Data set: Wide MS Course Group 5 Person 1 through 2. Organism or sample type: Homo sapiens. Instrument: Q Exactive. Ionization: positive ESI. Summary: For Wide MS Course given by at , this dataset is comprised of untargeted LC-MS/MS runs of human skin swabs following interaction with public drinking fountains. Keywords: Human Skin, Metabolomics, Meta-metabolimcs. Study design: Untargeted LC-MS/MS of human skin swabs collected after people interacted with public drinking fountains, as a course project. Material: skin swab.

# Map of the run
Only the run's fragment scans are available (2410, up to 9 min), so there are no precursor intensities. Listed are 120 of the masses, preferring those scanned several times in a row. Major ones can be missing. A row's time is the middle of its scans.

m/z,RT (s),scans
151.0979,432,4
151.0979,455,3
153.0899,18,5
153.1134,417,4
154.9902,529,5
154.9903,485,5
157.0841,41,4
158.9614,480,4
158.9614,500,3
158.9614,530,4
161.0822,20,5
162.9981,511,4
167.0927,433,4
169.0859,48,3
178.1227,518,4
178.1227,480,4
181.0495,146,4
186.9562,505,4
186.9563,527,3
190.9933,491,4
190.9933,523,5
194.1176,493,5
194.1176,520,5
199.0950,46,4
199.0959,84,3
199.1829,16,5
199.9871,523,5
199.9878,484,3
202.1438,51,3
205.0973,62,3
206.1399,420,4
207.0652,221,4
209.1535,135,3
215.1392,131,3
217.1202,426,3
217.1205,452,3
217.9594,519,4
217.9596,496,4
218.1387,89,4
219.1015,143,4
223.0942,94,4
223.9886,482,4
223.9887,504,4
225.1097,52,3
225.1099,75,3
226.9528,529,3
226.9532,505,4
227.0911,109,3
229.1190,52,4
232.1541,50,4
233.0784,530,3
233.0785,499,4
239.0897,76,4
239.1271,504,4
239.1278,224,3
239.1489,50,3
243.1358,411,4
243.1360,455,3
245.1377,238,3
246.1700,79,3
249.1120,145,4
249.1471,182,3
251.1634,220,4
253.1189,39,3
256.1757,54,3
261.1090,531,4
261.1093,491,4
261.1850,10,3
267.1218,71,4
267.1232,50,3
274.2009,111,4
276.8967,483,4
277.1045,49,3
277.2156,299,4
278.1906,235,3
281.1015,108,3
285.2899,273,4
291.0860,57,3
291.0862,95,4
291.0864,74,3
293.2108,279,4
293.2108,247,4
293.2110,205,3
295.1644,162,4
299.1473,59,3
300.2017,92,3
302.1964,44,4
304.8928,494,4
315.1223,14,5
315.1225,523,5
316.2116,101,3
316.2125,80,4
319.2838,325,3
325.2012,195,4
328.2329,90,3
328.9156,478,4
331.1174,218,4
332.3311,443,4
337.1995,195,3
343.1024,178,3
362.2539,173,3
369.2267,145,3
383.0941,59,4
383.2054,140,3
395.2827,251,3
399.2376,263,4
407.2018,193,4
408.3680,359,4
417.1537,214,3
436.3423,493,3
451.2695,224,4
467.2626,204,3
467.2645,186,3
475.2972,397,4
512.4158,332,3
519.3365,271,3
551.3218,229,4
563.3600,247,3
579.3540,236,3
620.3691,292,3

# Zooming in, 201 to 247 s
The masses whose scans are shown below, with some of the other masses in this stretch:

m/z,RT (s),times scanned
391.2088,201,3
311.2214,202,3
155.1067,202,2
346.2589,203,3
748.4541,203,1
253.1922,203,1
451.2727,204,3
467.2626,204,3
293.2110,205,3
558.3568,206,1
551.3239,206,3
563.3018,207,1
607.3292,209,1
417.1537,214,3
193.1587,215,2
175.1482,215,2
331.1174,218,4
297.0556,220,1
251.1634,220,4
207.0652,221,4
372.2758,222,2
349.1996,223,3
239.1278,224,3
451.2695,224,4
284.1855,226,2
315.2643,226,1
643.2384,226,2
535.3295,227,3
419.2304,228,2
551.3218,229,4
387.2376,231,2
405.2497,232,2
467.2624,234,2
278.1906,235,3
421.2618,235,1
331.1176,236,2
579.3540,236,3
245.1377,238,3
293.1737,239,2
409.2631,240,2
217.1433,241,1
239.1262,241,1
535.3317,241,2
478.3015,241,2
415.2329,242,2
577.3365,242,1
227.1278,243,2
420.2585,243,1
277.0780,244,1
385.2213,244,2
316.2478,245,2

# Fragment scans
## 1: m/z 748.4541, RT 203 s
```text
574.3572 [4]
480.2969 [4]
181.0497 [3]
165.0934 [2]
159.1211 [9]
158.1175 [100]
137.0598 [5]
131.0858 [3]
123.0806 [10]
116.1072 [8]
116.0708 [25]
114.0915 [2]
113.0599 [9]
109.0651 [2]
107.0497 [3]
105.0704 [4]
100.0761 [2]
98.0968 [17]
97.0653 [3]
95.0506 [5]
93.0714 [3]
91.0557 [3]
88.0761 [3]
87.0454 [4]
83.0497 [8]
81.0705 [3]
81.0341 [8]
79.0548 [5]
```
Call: Low-mass fragments fit 158.1175 C8H16NO2+, 116.1072 C6H14NO+, 116.0708 C5H10NO2+, 113.0599 C6H9O2+, 98.0968 C6H12N+, 83.0497 C5H7O+, 81.0341 C5H5O+.

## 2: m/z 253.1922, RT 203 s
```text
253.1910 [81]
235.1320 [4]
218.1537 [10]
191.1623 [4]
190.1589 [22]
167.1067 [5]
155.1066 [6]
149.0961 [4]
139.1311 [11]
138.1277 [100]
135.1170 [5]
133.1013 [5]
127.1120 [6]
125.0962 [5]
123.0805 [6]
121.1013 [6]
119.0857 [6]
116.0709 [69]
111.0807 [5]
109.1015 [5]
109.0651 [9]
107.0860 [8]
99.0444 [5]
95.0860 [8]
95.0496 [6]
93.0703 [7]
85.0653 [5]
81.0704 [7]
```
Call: Tentative composition C14H25N2O2+. Estimated probability 0.66.
Assigned peaks:
- 81.0704 C6H9+
- 85.0653 C5H9O+
- 93.0703 C7H9+
- 95.0496 C6H7O+
- 95.0860 C7H11+
- 99.0444 C5H7O2+
- 107.0860 C8H11+
- 109.0651 C7H9O+
- 109.1015 C8H13+
- 111.0807 C7H11O+
- 116.0709 C5H10NO2+
- 119.0857 C9H11+
- 121.1013 C9H13+
- 127.1120 C8H15O+
- 133.1013 C10H13+
- 135.1170 C10H15+
- 138.1277 C9H16N+
- 149.0961 C10H13O+
- 155.1066 C9H15O2+ (loss of C5H10N2)
- 167.1067 C10H15O2+ (loss of C4H10N2)
- 190.1589 C13H20N+ (loss of CH5NO2)
- 218.1537 C14H20NO+ (loss of H2O + NH3)
- 253.1910 C14H25N2O2+ (precursor)

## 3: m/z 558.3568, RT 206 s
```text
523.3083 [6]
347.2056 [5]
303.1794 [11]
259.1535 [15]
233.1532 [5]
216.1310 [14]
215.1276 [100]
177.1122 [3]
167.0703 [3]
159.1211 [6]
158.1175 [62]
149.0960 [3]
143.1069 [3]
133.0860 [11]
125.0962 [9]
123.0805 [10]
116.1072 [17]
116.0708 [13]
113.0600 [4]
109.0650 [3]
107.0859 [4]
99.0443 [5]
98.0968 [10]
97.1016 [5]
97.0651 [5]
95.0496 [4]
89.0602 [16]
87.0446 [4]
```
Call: Low-mass fragments fit 158.1175 C8H16NO2+, 133.0860 C6H13O3+, 116.1072 C6H14NO+, 116.0708 C5H10NO2+, 98.0968 C6H12N+, 89.0602 C4H9O2+. Possible markers: 89.0602 (polyethylene glycol unit).

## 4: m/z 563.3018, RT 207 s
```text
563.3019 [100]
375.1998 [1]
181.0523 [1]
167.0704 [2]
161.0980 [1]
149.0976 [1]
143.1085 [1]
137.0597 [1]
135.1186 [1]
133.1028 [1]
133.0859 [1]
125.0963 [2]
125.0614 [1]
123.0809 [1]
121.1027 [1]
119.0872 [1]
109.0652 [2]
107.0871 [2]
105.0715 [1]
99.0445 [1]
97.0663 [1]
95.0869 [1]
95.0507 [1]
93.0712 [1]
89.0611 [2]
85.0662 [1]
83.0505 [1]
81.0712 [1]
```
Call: Tentative composition C25H48NaO12+. Another ion of the same compound would help confirm this.

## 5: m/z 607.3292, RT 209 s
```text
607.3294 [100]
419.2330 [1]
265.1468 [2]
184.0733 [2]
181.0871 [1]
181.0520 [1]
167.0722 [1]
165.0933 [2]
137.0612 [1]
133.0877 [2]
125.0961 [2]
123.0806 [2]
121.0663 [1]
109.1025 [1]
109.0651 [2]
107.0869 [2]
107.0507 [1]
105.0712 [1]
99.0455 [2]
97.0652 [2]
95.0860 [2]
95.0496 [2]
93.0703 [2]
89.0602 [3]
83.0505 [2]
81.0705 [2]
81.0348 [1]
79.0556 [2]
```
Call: Low-mass fragments fit 109.0651 C7H9O+, 97.0652 C6H9O+, 95.0860 C7H11+, 95.0496 C6H7O+, 93.0703 C7H9+, 89.0602 C4H9O2+, 81.0705 C6H9+. Possible markers: 89.0602 (polyethylene glycol unit).

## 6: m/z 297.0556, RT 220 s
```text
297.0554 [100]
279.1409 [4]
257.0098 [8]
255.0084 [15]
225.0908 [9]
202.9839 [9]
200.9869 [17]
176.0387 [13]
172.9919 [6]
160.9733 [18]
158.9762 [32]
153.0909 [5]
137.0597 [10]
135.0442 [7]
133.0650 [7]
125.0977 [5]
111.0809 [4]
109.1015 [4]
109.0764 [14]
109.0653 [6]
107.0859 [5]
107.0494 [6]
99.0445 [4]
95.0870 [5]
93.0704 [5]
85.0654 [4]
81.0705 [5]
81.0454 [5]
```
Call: [M+H]+ of C14H14Cl2N2O, probably imazalil, C=CCOC(Cn1ccnc1)c1ccc(Cl)cc1Cl. Estimated probability 0.88.
Assigned peaks:
- 81.0454 C4H5N2+ (*Cn1ccnc1)
- 81.0705 C6H9+
- 85.0654 C5H9O+
- 93.0704 C7H9+
- 107.0494 C7H7O+
- 107.0859 C8H11+
- 109.0653 C7H9O+
- 109.0764 C6H9N2+
- 109.1015 C8H13+
- 133.0650 C9H9O+
- 158.9762 C7H5Cl2+
- 172.9919 C8H7Cl2+
- 176.0387 C11H9Cl+•
- 200.9869 C9H7Cl2O+ (loss of C5H8N2)
- 255.0084 C11H9Cl2N2O+ (loss of C3H6)
- 297.0554 C14H15Cl2N2O+ (precursor)
Chance of each structure for C14H14Cl2N2O [M+H]+:
- imazalil, C=CCOC(Cn1ccnc1)c1ccc(Cl)cc1Cl: 88%
- none of these: 12%

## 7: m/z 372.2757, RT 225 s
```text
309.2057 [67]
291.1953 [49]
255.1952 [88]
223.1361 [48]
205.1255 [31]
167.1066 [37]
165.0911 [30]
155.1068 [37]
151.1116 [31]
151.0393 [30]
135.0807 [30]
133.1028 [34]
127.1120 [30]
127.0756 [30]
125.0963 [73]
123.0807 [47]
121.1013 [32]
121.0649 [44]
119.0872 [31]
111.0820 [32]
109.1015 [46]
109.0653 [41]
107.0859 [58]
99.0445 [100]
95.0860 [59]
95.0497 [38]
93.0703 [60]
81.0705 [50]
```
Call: Low-mass fragments fit 155.1068 C9H15O2+, 151.1116 C10H15O+, 135.0807 C9H11O+, 127.1120 C8H15O+, 127.0756 C7H11O2+, 121.1013 C9H13+, 121.0649 C8H9O+, 109.1015 C8H13+, 109.0653 C7H9O+, 107.0859 C8H11+, 99.0445 C5H7O2+, 95.0860 C7H11+, 95.0497 C6H7O+, 93.0703 C7H9+, 81.0705 C6H9+. Tentative formulas, best first: C20H38NO5+ 0.39.

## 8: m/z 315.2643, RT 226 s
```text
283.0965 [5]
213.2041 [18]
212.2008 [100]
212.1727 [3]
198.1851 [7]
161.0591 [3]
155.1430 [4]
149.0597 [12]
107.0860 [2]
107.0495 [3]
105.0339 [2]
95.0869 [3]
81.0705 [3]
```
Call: [M+H]+ of C17H34N2O3; best candidate, uncertain: 2-[3-(decanoylamino)propyl-dimethylazaniumyl]acetate, CCCCCCCCCC(=O)NCCC[N+](C)(C)CC(=O)[O-]. Estimated probability 0.66.
Assigned peaks:
- 149.0597 C9H9O2+
- 198.1851 C12H24NO+
- 212.2008 C13H26NO+
Chance of each structure for C17H34N2O3 [M+H]+:
- 2-[3-(decanoylamino)propyl-dimethylazaniumyl]acetate, CCCCCCCCCC(=O)NCCC[N+](C)(C)CC(=O)[O-]: 66%
- none of these: 34%

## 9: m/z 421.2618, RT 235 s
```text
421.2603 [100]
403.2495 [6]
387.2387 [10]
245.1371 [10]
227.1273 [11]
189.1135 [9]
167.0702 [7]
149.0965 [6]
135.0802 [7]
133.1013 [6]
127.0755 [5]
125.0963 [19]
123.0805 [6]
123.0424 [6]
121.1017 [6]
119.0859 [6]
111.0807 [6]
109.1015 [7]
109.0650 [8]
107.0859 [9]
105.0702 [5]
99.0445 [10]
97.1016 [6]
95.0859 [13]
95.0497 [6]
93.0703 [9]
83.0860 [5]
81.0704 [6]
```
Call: Low-mass fragments fit 149.0965 C10H13O+, 133.1013 C10H13+, 127.0755 C7H11O2+, 121.1017 C9H13+, 119.0859 C9H11+, 111.0807 C7H11O+, 109.1015 C8H13+, 109.0650 C7H9O+, 107.0859 C8H11+, 105.0702 C8H9+, 99.0445 C5H7O2+, 97.1016 C7H13+, 95.0859 C7H11+, 95.0497 C6H7O+, 93.0703 C7H9+, 83.0860 C6H11+, 81.0704 C6H9+.

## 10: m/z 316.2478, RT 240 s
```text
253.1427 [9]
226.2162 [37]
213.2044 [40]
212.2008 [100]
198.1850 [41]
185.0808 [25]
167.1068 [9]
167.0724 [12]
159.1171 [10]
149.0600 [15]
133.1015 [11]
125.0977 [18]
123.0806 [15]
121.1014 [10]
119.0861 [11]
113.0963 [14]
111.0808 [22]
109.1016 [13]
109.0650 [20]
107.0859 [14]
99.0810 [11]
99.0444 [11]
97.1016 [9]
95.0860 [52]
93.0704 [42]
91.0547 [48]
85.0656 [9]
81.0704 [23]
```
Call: Tentative composition C17H34NO4+. Estimated probability 0.79.
Assigned peaks:
- 81.0704 C6H9+
- 85.0656 C5H9O+
- 91.0547 C7H7+
- 93.0704 C7H9+
- 95.0860 C7H11+
- 97.1016 C7H13+
- 99.0444 C5H7O2+
- 99.0810 C6H11O+
- 107.0859 C8H11+
- 109.0650 C7H9O+
- 109.1016 C8H13+
- 111.0808 C7H11O+
- 113.0963 C7H13O+
- 119.0861 C9H11+
- 121.1014 C9H13+
- 133.1015 C10H13+
- 149.0600 C9H9O2+
- 159.1171 C12H15+
- 167.1068 C10H15O2+
- 198.1850 C12H24NO+
- 212.2008 C13H26NO+
- 226.2162 C14H28NO+ (loss of C3H6O3)

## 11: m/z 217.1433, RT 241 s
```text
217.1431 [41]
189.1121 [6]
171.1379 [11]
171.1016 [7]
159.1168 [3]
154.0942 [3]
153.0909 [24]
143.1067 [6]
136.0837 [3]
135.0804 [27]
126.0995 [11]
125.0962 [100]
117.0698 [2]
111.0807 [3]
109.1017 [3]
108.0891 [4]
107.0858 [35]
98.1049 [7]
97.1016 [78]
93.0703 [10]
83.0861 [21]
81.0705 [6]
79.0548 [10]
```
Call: [M+H]+ of C11H20O4; best candidate, uncertain: azelaic acid monoethyl ester, CCOC(=O)CCCCCCCC(=O)O. Estimated probability 0.55.
Assigned peaks:
- 79.0548 C6H7+
- 81.0705 C6H9+
- 83.0861 C6H11+
- 93.0703 C7H9+
- 97.1016 C7H13+
- 107.0858 C8H11+
- 135.0804 C9H11O+
- 143.1067 C8H15O2+ (loss of C3H6O2)
- 153.0909 C9H13O2+
- 171.1016 C9H15O3+ (loss of C2H6O)
- 171.1379 C10H19O2+ (loss of CH2O2)
- 189.1121 C9H17O4+ (loss of C2H4)
- 217.1431 C11H21O4+ (precursor)
Chance of each structure for C11H20O4 [M+H]+:
- azelaic acid monoethyl ester, CCOC(=O)CCCCCCCC(=O)O: 55%
- Undecanedioic acid, O=C(O)CCCCCCCCCC(=O)O: 3%
- none of these: 42%

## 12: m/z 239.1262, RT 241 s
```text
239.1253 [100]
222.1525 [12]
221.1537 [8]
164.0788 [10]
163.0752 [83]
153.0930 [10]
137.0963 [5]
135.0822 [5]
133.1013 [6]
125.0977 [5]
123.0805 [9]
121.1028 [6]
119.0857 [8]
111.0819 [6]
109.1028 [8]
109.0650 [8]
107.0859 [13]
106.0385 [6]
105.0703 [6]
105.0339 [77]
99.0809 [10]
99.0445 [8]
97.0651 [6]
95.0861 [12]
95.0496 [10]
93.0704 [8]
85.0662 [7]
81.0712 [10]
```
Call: Comes out with scan 11, and the two masses fit one molecule, C11H20O4, as [M+H]+ there and [M+Na]+ here. That would make the ion C11H20NaO4+.
Assigned peaks:
- 93.0704 C7H9+
- 95.0496 C6H7O+
- 95.0861 C7H11+
- 97.0651 C6H9O+
- 99.0445 C5H7O2+
- 99.0809 C6H11O+
- 105.0339 C7H5O+
- 105.0703 C8H9+
- 107.0859 C8H11+
- 109.0650 C7H9O+
- 119.0857 C9H11+
- 133.1013 C10H13+
- 137.0963 C9H13O+
- 239.1253 C11H20NaO4+ (precursor)

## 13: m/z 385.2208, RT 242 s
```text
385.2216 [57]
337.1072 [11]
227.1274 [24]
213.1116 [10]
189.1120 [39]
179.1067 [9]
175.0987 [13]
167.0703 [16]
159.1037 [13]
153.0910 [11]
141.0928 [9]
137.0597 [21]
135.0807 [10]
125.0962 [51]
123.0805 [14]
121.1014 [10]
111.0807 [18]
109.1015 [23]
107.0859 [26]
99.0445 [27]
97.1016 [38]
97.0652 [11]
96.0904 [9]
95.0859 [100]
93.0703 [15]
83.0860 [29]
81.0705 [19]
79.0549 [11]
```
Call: Tentative composition C20H33O7+. Another ion of the same compound would help confirm this. Estimated probability 0.60.
Assigned peaks:
- 79.0549 C6H7+
- 81.0705 C6H9+
- 83.0860 C6H11+
- 93.0703 C7H9+
- 95.0859 C7H11+
- 97.0652 C6H9O+
- 97.1016 C7H13+
- 99.0445 C5H7O2+
- 107.0859 C8H11+
- 109.1015 C8H13+
- 111.0807 C7H11O+
- 121.1014 C9H13+
- 135.0807 C9H11O+
- 137.0597 C8H9O2+
- 153.0910 C9H13O2+
- 167.0703 C9H11O3+
- 179.1067 C11H15O2+
- 189.1120 C9H17O4+
- 213.1116 C11H17O4+
- 227.1274 C12H19O4+
- 385.2216 C20H33O7+ (precursor)

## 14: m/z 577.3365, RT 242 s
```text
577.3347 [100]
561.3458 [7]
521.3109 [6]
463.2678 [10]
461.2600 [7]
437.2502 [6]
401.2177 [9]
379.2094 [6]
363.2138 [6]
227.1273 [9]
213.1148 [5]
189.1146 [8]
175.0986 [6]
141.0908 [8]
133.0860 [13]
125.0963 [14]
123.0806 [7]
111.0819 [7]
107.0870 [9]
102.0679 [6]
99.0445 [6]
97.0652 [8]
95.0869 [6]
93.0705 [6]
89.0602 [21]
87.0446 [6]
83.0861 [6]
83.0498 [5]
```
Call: Low-mass fragments fit 133.0860 C6H13O3+, 99.0445 C5H7O2+, 97.0652 C6H9O+, 93.0705 C7H9+, 89.0602 C4H9O2+, 87.0446 C4H7O2+, 83.0861 C6H11+, 83.0498 C5H7O+. Possible markers: 133.0860 (polyethylene glycol unit), 89.0602 (polyethylene glycol unit).

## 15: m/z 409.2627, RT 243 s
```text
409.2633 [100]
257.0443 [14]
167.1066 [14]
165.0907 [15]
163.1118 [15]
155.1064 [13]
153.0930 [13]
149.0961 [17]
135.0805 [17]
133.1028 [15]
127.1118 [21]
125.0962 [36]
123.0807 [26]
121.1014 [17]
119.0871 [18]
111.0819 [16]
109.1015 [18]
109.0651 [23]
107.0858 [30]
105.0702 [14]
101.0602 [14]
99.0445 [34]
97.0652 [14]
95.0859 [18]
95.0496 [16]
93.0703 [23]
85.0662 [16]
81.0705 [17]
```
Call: Low-mass fragments fit 163.1118 C11H15O+, 149.0961 C10H13O+, 135.0805 C9H11O+, 127.1118 C8H15O+, 121.1014 C9H13+, 109.1015 C8H13+, 109.0651 C7H9O+, 107.0858 C8H11+, 105.0702 C8H9+, 101.0602 C5H9O2+, 99.0445 C5H7O2+, 97.0652 C6H9O+, 95.0859 C7H11+, 95.0496 C6H7O+, 93.0703 C7H9+, 81.0705 C6H9+. Tentative formulas, best first: C20H41O6S+ 0.11.

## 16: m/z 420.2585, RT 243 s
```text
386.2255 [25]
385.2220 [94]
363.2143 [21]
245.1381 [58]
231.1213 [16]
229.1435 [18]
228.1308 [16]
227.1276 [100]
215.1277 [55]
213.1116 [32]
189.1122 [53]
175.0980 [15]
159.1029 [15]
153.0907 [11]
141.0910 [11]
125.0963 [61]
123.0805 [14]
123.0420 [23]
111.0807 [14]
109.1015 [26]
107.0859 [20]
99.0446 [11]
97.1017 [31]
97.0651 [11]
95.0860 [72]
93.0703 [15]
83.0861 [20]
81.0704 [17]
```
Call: Tentative composition C20H38NO8+.
Assigned peaks:
- 81.0704 C6H9+
- 83.0861 C6H11+
- 93.0703 C7H9+
- 95.0860 C7H11+
- 97.0651 C6H9O+
- 97.1017 C7H13+
- 99.0446 C5H7O2+
- 107.0859 C8H11+
- 109.1015 C8H13+
- 111.0807 C7H11O+
- 141.0910 C8H13O2+
- 153.0907 C9H13O2+
- 189.1122 C9H17O4+
- 213.1116 C11H17O4+
- 215.1277 C11H19O4+
- 227.1276 C12H19O4+
- 229.1435 C12H21O4+
- 245.1381 C12H21O5+
- 385.2220 C20H33O7+ (loss of H2O + NH3)

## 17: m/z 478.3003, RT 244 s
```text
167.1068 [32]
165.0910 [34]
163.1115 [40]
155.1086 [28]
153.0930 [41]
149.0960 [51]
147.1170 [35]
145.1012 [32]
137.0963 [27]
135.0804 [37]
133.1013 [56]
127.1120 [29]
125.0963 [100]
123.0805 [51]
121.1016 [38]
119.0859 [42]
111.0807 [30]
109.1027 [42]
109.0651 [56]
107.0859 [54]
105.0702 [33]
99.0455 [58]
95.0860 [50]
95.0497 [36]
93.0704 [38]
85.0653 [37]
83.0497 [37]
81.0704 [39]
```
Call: Tentative composition C23H44NO9+. Estimated probability 0.58.
Assigned peaks:
- 81.0704 C6H9+
- 83.0497 C5H7O+
- 85.0653 C5H9O+
- 93.0704 C7H9+
- 95.0497 C6H7O+
- 95.0860 C7H11+
- 105.0702 C8H9+
- 107.0859 C8H11+
- 109.0651 C7H9O+
- 111.0807 C7H11O+
- 119.0859 C9H11+
- 121.1016 C9H13+
- 127.1120 C8H15O+
- 133.1013 C10H13+
- 135.0804 C9H11O+
- 137.0963 C9H13O+
- 145.1012 C11H13+
- 147.1170 C11H15+
- 149.0960 C10H13O+
- 163.1115 C11H15O+
- 165.0910 C10H13O2+
- 167.1068 C10H15O2+

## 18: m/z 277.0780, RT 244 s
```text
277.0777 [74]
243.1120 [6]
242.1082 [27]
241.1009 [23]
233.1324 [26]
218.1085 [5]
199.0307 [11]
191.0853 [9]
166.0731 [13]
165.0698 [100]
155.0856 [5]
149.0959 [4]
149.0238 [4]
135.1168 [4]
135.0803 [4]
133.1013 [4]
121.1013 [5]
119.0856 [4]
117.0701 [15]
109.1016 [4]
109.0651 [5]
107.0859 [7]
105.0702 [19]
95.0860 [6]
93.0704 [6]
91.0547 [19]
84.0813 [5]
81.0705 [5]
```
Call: [M+H-H2O]+ of C19H15ClO; best candidate, uncertain: (2-Chlorophenyl)diphenylmethanol, OC(c1ccccc1)(c1ccccc1)c1ccccc1Cl. Estimated probability 0.67. Likely class: Triphenyl compounds.
Assigned peaks:
- 91.0547 C7H7+
- 93.0704 C7H9+
- 105.0702 C8H9+
- 117.0701 C9H9+
- 155.0856 C12H11+
- 165.0698 C13H9+
- 191.0853 C15H11+ (loss of C4H3Cl)
- 199.0307 C13H8Cl+ (loss of C6H6)
- 241.1009 C19H13+ (loss of HCl)
- 242.1082 C19H14+•
- 277.0777 C19H14Cl+ (precursor)
Chance of each structure for C19H15ClO [M+H-H2O]+:
- (2-Chlorophenyl)diphenylmethanol, OC(c1ccccc1)(c1ccccc1)c1ccccc1Cl: 67%
- (4-chlorophenyl)-diphenylmethanol, OC(c1ccccc1)(c1ccccc1)c1ccc(Cl)cc1: 3%
- none of these: 30%

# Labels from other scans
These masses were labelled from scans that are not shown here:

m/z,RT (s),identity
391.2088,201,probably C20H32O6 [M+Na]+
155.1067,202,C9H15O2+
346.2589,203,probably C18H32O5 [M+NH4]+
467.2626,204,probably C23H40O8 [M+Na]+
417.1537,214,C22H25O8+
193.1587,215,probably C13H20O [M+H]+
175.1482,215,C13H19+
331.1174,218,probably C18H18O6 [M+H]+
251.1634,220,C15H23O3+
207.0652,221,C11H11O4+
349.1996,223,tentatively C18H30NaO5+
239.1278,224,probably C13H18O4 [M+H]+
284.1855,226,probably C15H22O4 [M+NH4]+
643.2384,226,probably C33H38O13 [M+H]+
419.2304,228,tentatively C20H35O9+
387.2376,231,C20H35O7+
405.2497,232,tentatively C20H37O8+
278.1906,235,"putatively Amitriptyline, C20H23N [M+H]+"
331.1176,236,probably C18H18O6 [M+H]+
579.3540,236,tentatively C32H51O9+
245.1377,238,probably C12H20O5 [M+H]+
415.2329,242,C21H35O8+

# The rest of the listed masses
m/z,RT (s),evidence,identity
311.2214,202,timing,probably [M+H-H2O]+ of the molecule that gives 346.2589 (C18H32O5)
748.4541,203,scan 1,not assigned
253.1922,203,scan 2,tentatively C14H25N2O2+
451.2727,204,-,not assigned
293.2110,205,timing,probably [M+H-2H2O]+ of the molecule that gives 346.2589 (C18H32O5)
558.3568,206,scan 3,not assigned
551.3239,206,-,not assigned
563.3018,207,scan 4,tentatively C25H48NaO12+
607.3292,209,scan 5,not assigned
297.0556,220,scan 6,"likely imazalil, C14H14Cl2N2O [M+H]+"
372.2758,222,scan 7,not assigned
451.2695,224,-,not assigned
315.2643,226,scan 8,"tentatively 2-[3-(decanoylamino)propyl-dimethylazaniumyl]acetate, C17H34N2O3 [M+H]+, usually a lab contaminant"
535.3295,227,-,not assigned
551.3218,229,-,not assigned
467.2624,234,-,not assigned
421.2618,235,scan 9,not assigned
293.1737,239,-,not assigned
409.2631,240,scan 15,not assigned
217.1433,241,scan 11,"tentatively azelaic acid monoethyl ester, C11H20O4 [M+H]+"
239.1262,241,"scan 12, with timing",probably [M+Na]+ of the molecule that gives 217.1433 (tentatively azelaic acid monoethyl ester)
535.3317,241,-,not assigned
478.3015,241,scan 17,tentatively C23H44NO9+
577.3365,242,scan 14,not assigned
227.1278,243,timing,probably [M+H-H2O]+ of the molecule that gives 245.1377 (C12H20O5)
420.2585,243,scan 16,tentatively C20H38NO8+
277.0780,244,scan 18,"tentatively (2-Chlorophenyl)diphenylmethanol, C19H15ClO [M+H-H2O]+"
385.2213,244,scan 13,tentatively C20H33O7+
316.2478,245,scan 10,tentatively C17H34NO4+

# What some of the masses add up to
- At 203 s, 3 masses probably come from one molecule, C18H32O5: 346.2589 [M+NH4]+, 311.2214 [M+H-H2O]+ and 293.2110 [M+H-2H2O]+.
- At 238 s, 2 masses probably come from one molecule, C12H20O5: 245.1377 [M+H]+ and 227.1278 [M+H-H2O]+.
- At 241 s, 2 masses probably come from one molecule, tentatively azelaic acid monoethyl ester (C11H20O4): 217.1433 [M+H]+ and 239.1262 [M+Na]+.